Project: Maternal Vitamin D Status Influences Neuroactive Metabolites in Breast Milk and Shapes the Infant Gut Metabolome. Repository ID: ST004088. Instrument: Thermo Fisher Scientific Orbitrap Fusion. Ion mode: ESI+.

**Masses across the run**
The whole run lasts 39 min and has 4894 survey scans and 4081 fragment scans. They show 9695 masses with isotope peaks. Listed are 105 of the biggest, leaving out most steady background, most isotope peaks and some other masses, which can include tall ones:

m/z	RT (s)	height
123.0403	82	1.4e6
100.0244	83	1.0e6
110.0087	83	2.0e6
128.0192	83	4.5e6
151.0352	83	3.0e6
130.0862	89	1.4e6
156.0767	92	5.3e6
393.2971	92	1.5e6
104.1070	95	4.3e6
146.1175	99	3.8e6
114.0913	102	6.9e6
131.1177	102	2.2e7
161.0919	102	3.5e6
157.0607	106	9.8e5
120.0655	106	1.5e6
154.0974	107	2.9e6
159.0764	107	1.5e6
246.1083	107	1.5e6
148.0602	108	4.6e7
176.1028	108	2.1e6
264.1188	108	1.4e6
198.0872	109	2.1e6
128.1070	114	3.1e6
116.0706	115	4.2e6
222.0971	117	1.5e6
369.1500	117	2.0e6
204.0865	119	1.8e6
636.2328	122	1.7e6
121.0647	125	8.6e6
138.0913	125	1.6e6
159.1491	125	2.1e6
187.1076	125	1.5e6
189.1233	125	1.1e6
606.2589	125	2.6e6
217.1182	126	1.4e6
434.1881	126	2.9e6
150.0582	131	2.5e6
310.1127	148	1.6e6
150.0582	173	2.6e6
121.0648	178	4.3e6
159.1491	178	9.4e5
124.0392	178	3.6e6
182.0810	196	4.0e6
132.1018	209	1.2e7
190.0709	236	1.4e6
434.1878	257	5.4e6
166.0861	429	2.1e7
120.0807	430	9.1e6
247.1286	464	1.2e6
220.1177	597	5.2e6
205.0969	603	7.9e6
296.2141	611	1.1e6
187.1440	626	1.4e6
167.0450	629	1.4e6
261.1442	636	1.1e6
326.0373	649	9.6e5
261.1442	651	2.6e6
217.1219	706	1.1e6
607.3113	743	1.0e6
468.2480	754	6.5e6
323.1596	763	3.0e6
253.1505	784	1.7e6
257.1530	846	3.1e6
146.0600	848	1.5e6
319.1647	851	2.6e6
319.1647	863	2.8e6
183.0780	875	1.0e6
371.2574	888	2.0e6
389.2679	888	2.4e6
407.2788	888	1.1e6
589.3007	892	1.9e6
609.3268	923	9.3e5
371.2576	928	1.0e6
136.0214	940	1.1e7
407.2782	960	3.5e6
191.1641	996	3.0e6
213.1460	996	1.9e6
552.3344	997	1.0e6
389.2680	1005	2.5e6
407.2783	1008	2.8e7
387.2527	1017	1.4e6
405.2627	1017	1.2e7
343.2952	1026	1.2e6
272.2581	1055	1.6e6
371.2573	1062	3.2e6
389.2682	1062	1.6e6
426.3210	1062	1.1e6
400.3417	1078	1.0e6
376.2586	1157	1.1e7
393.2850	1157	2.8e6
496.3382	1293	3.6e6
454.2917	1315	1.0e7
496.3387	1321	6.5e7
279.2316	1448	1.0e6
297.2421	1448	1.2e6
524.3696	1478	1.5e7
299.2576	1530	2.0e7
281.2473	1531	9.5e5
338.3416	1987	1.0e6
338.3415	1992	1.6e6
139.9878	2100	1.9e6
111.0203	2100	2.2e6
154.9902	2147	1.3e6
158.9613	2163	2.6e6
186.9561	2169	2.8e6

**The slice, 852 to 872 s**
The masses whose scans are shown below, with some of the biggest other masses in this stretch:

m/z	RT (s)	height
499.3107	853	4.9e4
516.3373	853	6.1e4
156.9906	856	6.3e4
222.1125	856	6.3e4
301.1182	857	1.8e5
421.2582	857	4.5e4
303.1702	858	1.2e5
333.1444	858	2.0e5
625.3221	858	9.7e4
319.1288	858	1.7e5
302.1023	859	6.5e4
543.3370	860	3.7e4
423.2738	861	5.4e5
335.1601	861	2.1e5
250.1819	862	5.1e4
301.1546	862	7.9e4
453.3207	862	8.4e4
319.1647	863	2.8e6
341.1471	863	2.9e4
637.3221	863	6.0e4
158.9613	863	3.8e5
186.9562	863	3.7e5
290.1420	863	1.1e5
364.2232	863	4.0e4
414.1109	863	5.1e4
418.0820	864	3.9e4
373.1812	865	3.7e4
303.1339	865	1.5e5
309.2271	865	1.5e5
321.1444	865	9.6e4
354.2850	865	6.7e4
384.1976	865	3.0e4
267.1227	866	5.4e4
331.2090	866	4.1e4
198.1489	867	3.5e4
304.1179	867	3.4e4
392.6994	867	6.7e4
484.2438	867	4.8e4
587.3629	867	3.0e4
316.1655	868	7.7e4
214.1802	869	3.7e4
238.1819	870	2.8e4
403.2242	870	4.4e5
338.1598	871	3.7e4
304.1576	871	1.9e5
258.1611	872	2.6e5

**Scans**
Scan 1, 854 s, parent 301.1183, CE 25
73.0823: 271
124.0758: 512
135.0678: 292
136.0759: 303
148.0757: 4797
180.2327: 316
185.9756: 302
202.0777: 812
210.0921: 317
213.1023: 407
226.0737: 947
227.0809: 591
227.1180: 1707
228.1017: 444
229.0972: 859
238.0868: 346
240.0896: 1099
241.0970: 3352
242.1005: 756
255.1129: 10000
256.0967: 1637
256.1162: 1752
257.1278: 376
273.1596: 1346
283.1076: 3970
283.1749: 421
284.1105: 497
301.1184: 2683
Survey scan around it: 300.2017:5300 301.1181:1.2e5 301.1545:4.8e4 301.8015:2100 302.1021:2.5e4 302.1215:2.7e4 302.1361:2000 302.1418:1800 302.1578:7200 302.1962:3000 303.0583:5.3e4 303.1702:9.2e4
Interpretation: The ion is C16H17N2O4+. Estimated probability 1.00.
Peaks:
124.0758: C7H10NO+
148.0757: C9H10NO+
213.1023: C13H13N2O+
227.0809: C13H11N2O2+
227.1180: C14H15N2O+
228.1017: C14H14NO2+
229.0972: C13H13N2O2+
240.0896: C14H12N2O2+•
241.0970: C14H13N2O2+
255.1129: C15H15N2O2+
256.0967: C15H14NO3+
283.1076: C16H15N2O3+
301.1184: precursor

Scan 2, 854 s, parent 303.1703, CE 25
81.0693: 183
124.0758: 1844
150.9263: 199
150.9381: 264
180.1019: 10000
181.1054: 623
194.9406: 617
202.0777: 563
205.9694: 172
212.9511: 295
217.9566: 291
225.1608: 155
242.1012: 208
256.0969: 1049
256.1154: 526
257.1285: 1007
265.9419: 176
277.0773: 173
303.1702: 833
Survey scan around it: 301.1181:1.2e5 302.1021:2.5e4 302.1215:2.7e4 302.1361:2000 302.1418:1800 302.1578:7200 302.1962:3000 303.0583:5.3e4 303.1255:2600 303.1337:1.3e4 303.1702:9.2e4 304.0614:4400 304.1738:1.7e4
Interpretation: Ion formula probably C17H23N2O3+. This scan alone may not settle the call. Estimated probability 0.74.
Peaks:
124.0758: C7H10NO+
180.1019: C10H14NO2+
257.1285: C15H17N2O2+
303.1702: precursor

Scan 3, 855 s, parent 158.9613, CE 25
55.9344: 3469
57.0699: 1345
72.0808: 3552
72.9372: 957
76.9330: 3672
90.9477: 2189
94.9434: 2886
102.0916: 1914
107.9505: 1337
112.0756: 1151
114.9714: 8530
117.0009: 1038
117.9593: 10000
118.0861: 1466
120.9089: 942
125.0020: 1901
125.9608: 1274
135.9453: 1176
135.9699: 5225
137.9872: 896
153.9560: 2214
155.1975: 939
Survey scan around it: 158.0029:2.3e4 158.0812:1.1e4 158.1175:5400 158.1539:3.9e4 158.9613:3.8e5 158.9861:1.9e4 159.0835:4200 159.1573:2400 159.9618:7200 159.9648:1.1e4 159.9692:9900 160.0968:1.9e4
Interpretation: Reads as salt cluster ion. Estimated probability 0.80.

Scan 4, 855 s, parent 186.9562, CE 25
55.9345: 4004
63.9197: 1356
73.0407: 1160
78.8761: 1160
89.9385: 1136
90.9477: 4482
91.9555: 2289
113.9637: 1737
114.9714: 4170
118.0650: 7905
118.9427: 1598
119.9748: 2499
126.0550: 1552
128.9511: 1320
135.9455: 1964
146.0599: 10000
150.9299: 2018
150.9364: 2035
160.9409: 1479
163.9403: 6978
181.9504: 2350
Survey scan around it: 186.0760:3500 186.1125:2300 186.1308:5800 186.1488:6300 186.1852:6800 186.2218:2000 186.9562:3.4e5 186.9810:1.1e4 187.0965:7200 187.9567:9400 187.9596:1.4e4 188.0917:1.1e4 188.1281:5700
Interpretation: Reads as inorganic or metal-containing ion. Estimated probability 0.80.

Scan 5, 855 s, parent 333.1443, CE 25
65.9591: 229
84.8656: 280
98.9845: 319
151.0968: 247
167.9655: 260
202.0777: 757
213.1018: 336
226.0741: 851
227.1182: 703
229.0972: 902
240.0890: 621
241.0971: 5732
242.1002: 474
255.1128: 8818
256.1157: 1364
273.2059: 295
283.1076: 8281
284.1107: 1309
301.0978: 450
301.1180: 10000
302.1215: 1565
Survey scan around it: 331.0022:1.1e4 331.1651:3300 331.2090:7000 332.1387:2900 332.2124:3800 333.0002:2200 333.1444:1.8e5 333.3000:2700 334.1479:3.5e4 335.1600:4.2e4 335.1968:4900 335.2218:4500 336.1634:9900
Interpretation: Ion C17H21N2O5+, likely [M+H]+ of C17H20N2O5; structure open. Estimated probability 0.96.
Peaks:
227.1182: C14H15N2O+
229.0972: C13H13N2O2+
241.0971: C14H13N2O2+
255.1128: C15H15N2O2+
283.1076: C16H15N2O3+
301.1180: C16H17N2O4+

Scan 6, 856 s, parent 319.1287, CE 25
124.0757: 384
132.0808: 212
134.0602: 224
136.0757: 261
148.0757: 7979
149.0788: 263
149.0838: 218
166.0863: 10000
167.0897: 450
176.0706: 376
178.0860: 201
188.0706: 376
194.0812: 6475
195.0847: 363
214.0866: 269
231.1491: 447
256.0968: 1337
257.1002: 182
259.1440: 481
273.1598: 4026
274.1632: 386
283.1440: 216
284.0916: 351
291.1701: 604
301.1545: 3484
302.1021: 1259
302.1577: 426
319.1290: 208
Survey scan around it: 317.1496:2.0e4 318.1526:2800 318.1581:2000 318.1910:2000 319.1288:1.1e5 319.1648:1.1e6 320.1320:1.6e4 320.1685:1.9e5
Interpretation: Ion formula probably C16H19N2O5+. Estimated probability 0.59. The spectrum may be mixed.
Peaks:
148.0757: C9H10NO+
166.0863: C9H12NO2+
194.0812: C10H12NO3+
231.1491: C14H19N2O+
256.0968: C15H14NO3+
302.1021: C16H16NO5+
319.1290: precursor

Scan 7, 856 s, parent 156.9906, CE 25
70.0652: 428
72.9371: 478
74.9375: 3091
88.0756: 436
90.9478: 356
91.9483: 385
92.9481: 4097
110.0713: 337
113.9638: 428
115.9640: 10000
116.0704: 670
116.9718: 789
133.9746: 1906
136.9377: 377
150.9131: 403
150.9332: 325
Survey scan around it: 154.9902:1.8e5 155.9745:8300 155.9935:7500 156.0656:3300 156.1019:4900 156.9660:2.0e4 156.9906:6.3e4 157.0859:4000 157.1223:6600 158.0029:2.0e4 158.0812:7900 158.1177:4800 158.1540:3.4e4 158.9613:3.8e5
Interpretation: Reads as inorganic or metal-containing ion. Estimated probability 0.80.

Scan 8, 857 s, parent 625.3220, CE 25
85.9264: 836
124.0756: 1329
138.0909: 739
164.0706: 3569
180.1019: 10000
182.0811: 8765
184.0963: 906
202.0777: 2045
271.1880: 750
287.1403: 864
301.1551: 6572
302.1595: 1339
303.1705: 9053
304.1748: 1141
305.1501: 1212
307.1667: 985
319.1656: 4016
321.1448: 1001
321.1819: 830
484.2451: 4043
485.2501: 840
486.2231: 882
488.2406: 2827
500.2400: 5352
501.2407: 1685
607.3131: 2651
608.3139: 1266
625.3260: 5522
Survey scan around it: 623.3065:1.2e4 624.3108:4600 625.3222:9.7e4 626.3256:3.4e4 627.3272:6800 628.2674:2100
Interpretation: Losses from the precursor: H2O to 607.3131. Tentative formulas, best first: C36H44F3N2O4+, score 0.86; C33H45N4O8+, score 0.13. The first would be C36H43F3N2O4 as [M+H]+. If C36H44F3N2O4+: assigned product ions: 607.3131 C36H42F3N2O3+, 500.2400 C29H33F3NO3+, 486.2231 C28H31F3NO3+, 484.2451 C29H33F3NO2+, 307.1667 C19H22F3+, 287.1403 C13H20FN2O4+, 271.1880 C13H26F3O2+, 184.0963 C9H14NO3+, 182.0811 C9H12NO3+, 180.1019 C10H14NO2+, 164.0706 C9H10NO2+, 138.0909 C8H12NO+, 124.0756 C7H10NO+.

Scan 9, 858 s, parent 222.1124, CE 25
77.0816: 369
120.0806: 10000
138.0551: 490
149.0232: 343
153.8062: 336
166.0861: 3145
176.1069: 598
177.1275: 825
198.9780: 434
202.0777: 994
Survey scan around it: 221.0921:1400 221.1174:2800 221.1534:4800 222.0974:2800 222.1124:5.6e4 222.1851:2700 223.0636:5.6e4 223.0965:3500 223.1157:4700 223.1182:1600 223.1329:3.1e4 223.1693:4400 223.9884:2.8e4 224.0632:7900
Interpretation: Likely 3-phenyl-2-(propanoylamino)propanoic acid, CCC(=O)NC(Cc1ccccc1)C(=O)O (C12H15NO3, [M+H]+). Estimated probability 0.72.
Candidates for C12H15NO3 [M+H]+, with the chance of each:
3-phenyl-2-(propanoylamino)propanoic acid, CCC(=O)NC(Cc1ccccc1)C(=O)O, p=72%
something else, p=28%
Peaks:
120.0806: C8H10N+ phenylalanine immonium
138.0551: C7H8NO2+
166.0861: C9H12NO2+ from *NC(Cc1ccccc1)C(=O)O
176.1069: C11H14NO+

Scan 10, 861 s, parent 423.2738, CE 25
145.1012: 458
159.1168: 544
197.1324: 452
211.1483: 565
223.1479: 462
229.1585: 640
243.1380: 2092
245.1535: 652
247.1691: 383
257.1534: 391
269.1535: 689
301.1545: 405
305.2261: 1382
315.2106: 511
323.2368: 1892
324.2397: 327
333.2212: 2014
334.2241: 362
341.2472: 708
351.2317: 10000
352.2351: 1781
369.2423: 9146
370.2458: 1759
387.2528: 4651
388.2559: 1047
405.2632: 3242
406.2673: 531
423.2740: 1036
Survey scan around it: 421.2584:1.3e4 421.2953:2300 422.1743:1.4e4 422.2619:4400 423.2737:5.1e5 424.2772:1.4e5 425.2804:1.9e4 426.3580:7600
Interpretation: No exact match. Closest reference: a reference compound, CCC(CO)OC(=O)CCC(C)C1CCC2C3C(=O)CC4CC(O)CCC4(C)C3CC(=O)C12C ([M+H]+ 477.3211), shifted by -54.0470 (-C4H6). Formula C24H38O6, [M+H]+. The link is tentative.
Peaks:
145.1012: C11H13+
159.1168: C12H15+
197.1324: C15H17+
211.1483: C16H19+
223.1479: C17H19+
229.1585: C16H21O+
305.2261: C23H29+
323.2368: C23H31O+
333.2212: C24H29O+
351.2317: C24H31O2+
369.2423: C24H33O3+
387.2528: C24H35O4+
405.2632: C24H37O5+
423.2740: precursor

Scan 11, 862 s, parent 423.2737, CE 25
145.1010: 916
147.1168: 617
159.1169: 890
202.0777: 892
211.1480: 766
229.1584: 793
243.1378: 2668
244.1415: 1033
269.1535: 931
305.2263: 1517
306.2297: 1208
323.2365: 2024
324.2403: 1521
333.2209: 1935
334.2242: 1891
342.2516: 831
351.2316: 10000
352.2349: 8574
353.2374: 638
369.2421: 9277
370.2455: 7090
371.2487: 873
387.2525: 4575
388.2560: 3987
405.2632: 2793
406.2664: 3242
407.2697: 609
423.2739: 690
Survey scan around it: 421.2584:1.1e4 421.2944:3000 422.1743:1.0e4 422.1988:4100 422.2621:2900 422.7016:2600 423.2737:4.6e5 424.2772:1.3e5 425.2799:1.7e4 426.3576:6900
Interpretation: Ion C24H39O6+, likely [M+H]+ of C24H38O6; structure open. Estimated probability 0.95.
Candidates for C24H38O6 [M+H]+, with the chance of each:
CC(CCC(=O)O)C1CCC2C3C(O)CC4CC(O)CCC4(C)C3C(=O)C(O)C12C, p=20%
CC(CCC(=O)O)C1CCC2C3C(O)CC4CC(O)CCC4(C)C3(O)CC(=O)C12C, p=8%
CC(CCC(=O)O)C1CCC2C3C(=O)C(O)C4CC(O)CCC4(C)C3CC(O)C12C, p=7%
something else, p=65%
Peaks:
145.1010: C11H13+
147.1168: C11H15+
159.1169: C12H15+
211.1480: C16H19+
229.1584: C16H21O+
305.2263: C23H29+
323.2365: C23H31O+
333.2209: C24H29O+
351.2316: C24H31O2+
369.2421: C24H33O3+
387.2525: C24H35O4+
405.2632: C24H37O5+
423.2739: precursor

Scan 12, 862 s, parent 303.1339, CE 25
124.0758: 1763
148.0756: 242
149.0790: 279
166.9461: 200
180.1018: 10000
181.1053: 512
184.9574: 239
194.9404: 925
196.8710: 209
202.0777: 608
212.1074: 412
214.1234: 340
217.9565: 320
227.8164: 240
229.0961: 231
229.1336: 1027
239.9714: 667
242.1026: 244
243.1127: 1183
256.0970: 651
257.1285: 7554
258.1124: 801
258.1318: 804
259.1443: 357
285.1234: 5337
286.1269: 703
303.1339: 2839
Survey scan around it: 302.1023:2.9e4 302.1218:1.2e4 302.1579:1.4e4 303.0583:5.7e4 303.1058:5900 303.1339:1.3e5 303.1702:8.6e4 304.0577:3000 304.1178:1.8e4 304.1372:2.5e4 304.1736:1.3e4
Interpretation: Ion C16H19N2O4+, likely [M+H]+ of C16H18N2O4; structure open. Estimated probability 0.91.
Candidates for C16H18N2O4 [M+H]+, with the chance of each:
C=CC1=C(C)C(=CC2=C(C)C(CCC(=O)O)C(=O)N2)NC1=O, p=13%
something else, p=87%
Peaks:
124.0758: C7H10NO+
180.1018: C10H14NO2+
212.1074: C14H14NO+
229.1336: C14H17N2O+
243.1127: C14H15N2O2+
256.0970: C15H14NO3+
257.1285: C15H17N2O2+
258.1124: C15H16NO3+
285.1234: C16H17N2O3+
303.1339: precursor

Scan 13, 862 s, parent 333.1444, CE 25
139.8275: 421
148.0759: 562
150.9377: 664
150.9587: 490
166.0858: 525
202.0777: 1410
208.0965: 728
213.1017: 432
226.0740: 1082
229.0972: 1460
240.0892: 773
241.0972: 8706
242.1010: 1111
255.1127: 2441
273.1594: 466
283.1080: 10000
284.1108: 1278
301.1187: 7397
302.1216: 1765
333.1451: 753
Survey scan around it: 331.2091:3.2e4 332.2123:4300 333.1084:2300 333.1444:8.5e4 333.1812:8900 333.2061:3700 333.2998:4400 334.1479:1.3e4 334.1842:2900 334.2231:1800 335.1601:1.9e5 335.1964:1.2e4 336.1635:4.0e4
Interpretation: Ion C17H21N2O5+, likely [M+H]+ of C17H20N2O5; structure open. Estimated probability 0.96.
Peaks:
148.0759: C9H10NO+
166.0858: C9H12NO2+
208.0965: C11H14NO3+
213.1017: C13H13N2O+
226.0740: C13H10N2O2+•
229.0972: C13H13N2O2+
241.0972: C14H13N2O2+
255.1127: C15H15N2O2+
283.1080: C16H15N2O3+
301.1187: C16H17N2O4+
333.1451: precursor

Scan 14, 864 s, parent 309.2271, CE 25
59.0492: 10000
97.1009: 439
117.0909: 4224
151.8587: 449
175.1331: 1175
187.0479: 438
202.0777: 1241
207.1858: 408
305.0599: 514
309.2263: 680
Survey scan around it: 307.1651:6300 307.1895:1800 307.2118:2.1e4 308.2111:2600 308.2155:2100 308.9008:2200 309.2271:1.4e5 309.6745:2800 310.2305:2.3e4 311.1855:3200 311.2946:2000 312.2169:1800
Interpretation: Ion C15H33O6+, likely [M+H]+ of C15H32O6; structure open. Estimated probability 0.99.
Peaks:
59.0492: C3H7O+
97.1009: C7H13+
117.0909: C6H13O2+
175.1331: C9H19O3+
309.2263: precursor

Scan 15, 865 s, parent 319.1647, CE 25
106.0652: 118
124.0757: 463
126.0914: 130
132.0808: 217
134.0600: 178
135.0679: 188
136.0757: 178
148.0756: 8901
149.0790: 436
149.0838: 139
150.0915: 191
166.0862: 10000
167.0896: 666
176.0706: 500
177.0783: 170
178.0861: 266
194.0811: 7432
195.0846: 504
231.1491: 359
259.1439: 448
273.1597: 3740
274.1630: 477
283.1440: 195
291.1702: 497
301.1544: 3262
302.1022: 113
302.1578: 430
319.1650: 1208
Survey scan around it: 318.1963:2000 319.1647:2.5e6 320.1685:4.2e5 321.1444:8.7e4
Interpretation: Ion C17H23N2O4+, likely [M+H]+ of C17H22N2O4; structure open. Estimated probability 0.96.
Peaks:
124.0757: C7H10NO+
148.0756: C9H10NO+
166.0862: C9H12NO2+
176.0706: C10H10NO2+
194.0811: C10H12NO3+
259.1439: C15H19N2O2+
273.1597: C16H21N2O2+
291.1702: C16H23N2O3+
301.1544: C17H21N2O3+
319.1650: precursor

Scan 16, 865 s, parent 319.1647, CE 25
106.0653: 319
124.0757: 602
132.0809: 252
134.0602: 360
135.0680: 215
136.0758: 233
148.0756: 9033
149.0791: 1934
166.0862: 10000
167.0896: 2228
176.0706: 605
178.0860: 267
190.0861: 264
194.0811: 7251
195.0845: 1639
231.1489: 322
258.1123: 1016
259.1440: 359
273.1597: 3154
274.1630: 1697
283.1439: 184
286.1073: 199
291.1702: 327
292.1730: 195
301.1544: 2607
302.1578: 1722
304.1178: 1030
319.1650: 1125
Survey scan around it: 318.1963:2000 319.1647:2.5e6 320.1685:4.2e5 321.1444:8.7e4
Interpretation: Ion C17H23N2O4+, likely [M+H]+ of C17H22N2O4; structure open. Estimated probability 0.96.
Peaks:
124.0757: C7H10NO+
148.0756: C9H10NO+
166.0862: C9H12NO2+
176.0706: C10H10NO2+
194.0811: C10H12NO3+
258.1123: C15H16NO3+
273.1597: C16H21N2O2+
301.1544: C17H21N2O3+
319.1650: precursor

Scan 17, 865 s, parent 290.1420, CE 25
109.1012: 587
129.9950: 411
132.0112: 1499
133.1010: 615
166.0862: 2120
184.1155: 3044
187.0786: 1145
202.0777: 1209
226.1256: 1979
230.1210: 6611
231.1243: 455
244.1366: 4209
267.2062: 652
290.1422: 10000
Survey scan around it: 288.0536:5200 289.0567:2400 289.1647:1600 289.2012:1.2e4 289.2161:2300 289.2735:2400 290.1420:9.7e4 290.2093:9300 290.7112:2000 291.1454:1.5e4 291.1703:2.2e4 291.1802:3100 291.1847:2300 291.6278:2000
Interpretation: Ion formula probably C13H24NO4S+. Estimated probability 0.71.
Peaks:
109.1012: C8H13+
129.9950: C4H4NO2S+
132.0112: C4H6NO2S+
133.1010: C10H13+
166.0862: C9H12NO2+
184.1155: C10H18NS+
187.0786: C9H15O2S+
226.1256: C12H20NOS+
230.1210: C11H20NO2S+
244.1366: C12H22NO2S+
290.1422: precursor

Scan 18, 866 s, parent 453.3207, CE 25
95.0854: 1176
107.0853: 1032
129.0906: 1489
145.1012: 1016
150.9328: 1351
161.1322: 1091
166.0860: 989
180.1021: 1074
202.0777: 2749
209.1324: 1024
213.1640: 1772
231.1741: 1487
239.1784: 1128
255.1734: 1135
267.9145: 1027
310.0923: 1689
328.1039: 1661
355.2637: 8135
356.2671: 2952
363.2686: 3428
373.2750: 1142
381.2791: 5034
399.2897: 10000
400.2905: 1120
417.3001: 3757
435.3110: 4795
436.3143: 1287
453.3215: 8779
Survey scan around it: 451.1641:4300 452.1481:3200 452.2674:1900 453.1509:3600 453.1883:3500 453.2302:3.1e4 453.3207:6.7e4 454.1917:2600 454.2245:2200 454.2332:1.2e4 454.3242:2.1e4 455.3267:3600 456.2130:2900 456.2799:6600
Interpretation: Ion formula probably C26H45O6+. Estimated probability 0.82.
Peaks:
95.0854: C7H11+
107.0853: C8H11+
129.0906: C7H13O2+
145.1012: C11H13+
161.1322: C12H17+
209.1324: C16H17+
213.1640: C16H21+
231.1741: C16H23O+
239.1784: C18H23+
355.2637: C24H35O2+
363.2686: C26H35O+
381.2791: C26H37O2+
399.2897: C26H39O3+
417.3001: C26H41O4+
435.3110: C26H43O5+
453.3215: precursor

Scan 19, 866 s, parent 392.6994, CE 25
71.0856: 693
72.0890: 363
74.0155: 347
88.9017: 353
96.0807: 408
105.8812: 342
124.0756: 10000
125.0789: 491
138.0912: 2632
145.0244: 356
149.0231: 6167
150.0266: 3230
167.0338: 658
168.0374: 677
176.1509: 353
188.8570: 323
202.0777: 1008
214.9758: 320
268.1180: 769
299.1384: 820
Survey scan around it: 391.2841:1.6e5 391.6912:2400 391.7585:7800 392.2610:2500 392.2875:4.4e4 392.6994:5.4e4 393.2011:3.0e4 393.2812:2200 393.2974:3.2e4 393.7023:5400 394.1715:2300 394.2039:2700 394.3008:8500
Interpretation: Small ions: 138.0912 C8H12NO+, 124.0756 C7H10NO+, 71.0856 C5H11+. The spectrum may be mixed.

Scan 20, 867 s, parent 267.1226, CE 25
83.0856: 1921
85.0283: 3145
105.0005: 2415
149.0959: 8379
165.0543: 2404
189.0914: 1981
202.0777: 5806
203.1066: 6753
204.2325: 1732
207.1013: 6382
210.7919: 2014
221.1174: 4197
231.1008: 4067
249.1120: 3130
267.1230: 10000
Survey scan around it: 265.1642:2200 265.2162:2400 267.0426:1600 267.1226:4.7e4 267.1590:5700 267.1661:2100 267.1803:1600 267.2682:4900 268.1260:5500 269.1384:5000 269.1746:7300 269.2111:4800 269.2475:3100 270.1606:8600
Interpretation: The ion is C14H19O5+. Estimated probability 0.99.
Peaks:
83.0856: C6H11+
85.0283: C4H5O2+
149.0959: C10H13O+
165.0543: C9H9O3+
189.0914: C12H13O2+
203.1066: C13H15O2+
207.1013: C12H15O3+
221.1174: C13H17O3+
231.1008: C14H15O3+
249.1120: C14H17O4+
267.1230: precursor

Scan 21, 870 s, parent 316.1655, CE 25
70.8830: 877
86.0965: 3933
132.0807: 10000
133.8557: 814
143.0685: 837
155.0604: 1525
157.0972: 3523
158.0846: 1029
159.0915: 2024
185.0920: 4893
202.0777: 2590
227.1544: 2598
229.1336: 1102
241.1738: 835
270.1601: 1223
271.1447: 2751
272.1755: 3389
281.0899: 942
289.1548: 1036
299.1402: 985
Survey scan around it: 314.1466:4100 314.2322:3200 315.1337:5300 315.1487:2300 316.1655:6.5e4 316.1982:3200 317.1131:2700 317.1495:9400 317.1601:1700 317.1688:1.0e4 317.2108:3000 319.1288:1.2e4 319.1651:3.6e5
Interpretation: Ion formula probably C17H22N3O3+. Estimated probability 0.77.
Peaks:
86.0965: C5H12N+
132.0807: C9H10N+
155.0604: C10H7N2+
157.0972: C7H13N2O2+
158.0846: C10H10N2+•
159.0915: C10H11N2+
185.0920: C8H13N2O3+
227.1544: C15H19N2+
229.1336: C14H17N2O+
270.1601: C16H20N3O+
271.1447: C16H19N2O2+
272.1755: C16H22N3O+
289.1548: C16H21N2O3+

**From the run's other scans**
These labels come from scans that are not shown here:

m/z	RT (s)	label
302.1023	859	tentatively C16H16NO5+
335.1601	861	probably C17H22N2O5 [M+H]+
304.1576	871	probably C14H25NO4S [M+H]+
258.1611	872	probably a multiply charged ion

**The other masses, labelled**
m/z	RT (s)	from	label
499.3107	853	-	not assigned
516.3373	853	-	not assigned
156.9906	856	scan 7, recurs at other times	probably an inorganic or metal-containing ion (perhaps background, or a peak's tail)
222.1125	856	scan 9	likely 3-phenyl-2-(propanoylamino)propanoic acid, C12H15NO3 [M+H]+
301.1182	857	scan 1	C16H17N2O4+
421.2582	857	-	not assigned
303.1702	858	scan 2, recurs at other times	tentatively C17H23N2O3+ (perhaps background, or a peak's tail)
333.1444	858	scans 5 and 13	probably C17H20N2O5 [M+H]+
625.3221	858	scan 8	not assigned
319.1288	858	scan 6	tentatively C16H19N2O5+ (the spectrum may be mixed)
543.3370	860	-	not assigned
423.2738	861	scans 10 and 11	probably C24H38O6 [M+H]+
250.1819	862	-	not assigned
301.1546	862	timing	probably [M+H-H2O]+ of the molecule that gives 319.1647 (C17H22N2O4)
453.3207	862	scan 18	tentatively C26H45O6+
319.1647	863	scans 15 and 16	probably C17H22N2O4 [M+H]+
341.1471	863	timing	probably [M+Na]+ of the molecule that gives 319.1647 (C17H22N2O4)
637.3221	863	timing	probably [2M+H]+ of the molecule that gives 319.1647 (C17H22N2O4)
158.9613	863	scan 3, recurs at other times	probably a salt cluster ion (perhaps background, or a peak's tail)
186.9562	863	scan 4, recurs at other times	probably an inorganic or metal-containing ion (perhaps background, or a peak's tail)
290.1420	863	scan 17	tentatively C13H24NO4S+
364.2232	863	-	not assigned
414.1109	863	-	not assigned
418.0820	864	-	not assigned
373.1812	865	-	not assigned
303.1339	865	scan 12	probably C16H18N2O4 [M+H]+
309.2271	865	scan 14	probably C15H32O6 [M+H]+
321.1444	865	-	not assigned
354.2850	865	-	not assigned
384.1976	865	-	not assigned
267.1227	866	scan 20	C14H19O5+
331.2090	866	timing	probably [M+Na]+ of the molecule that gives 309.2271 (C15H32O6)
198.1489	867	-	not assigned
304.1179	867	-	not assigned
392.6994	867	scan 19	not assigned
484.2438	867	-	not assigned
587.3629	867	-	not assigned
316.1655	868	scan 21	tentatively C17H22N3O3+
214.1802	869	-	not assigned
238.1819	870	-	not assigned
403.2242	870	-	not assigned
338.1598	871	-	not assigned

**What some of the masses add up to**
- At 863 s, 4 masses probably come from one molecule, C17H22N2O4: 319.1647 [M+H]+, 341.1471 [M+Na]+, 301.1546 [M+H-H2O]+ and 637.3221 [2M+H]+.
- At 865 s, 2 masses probably come from one molecule, C15H32O6: 309.2271 [M+H]+ and 331.2090 [M+Na]+.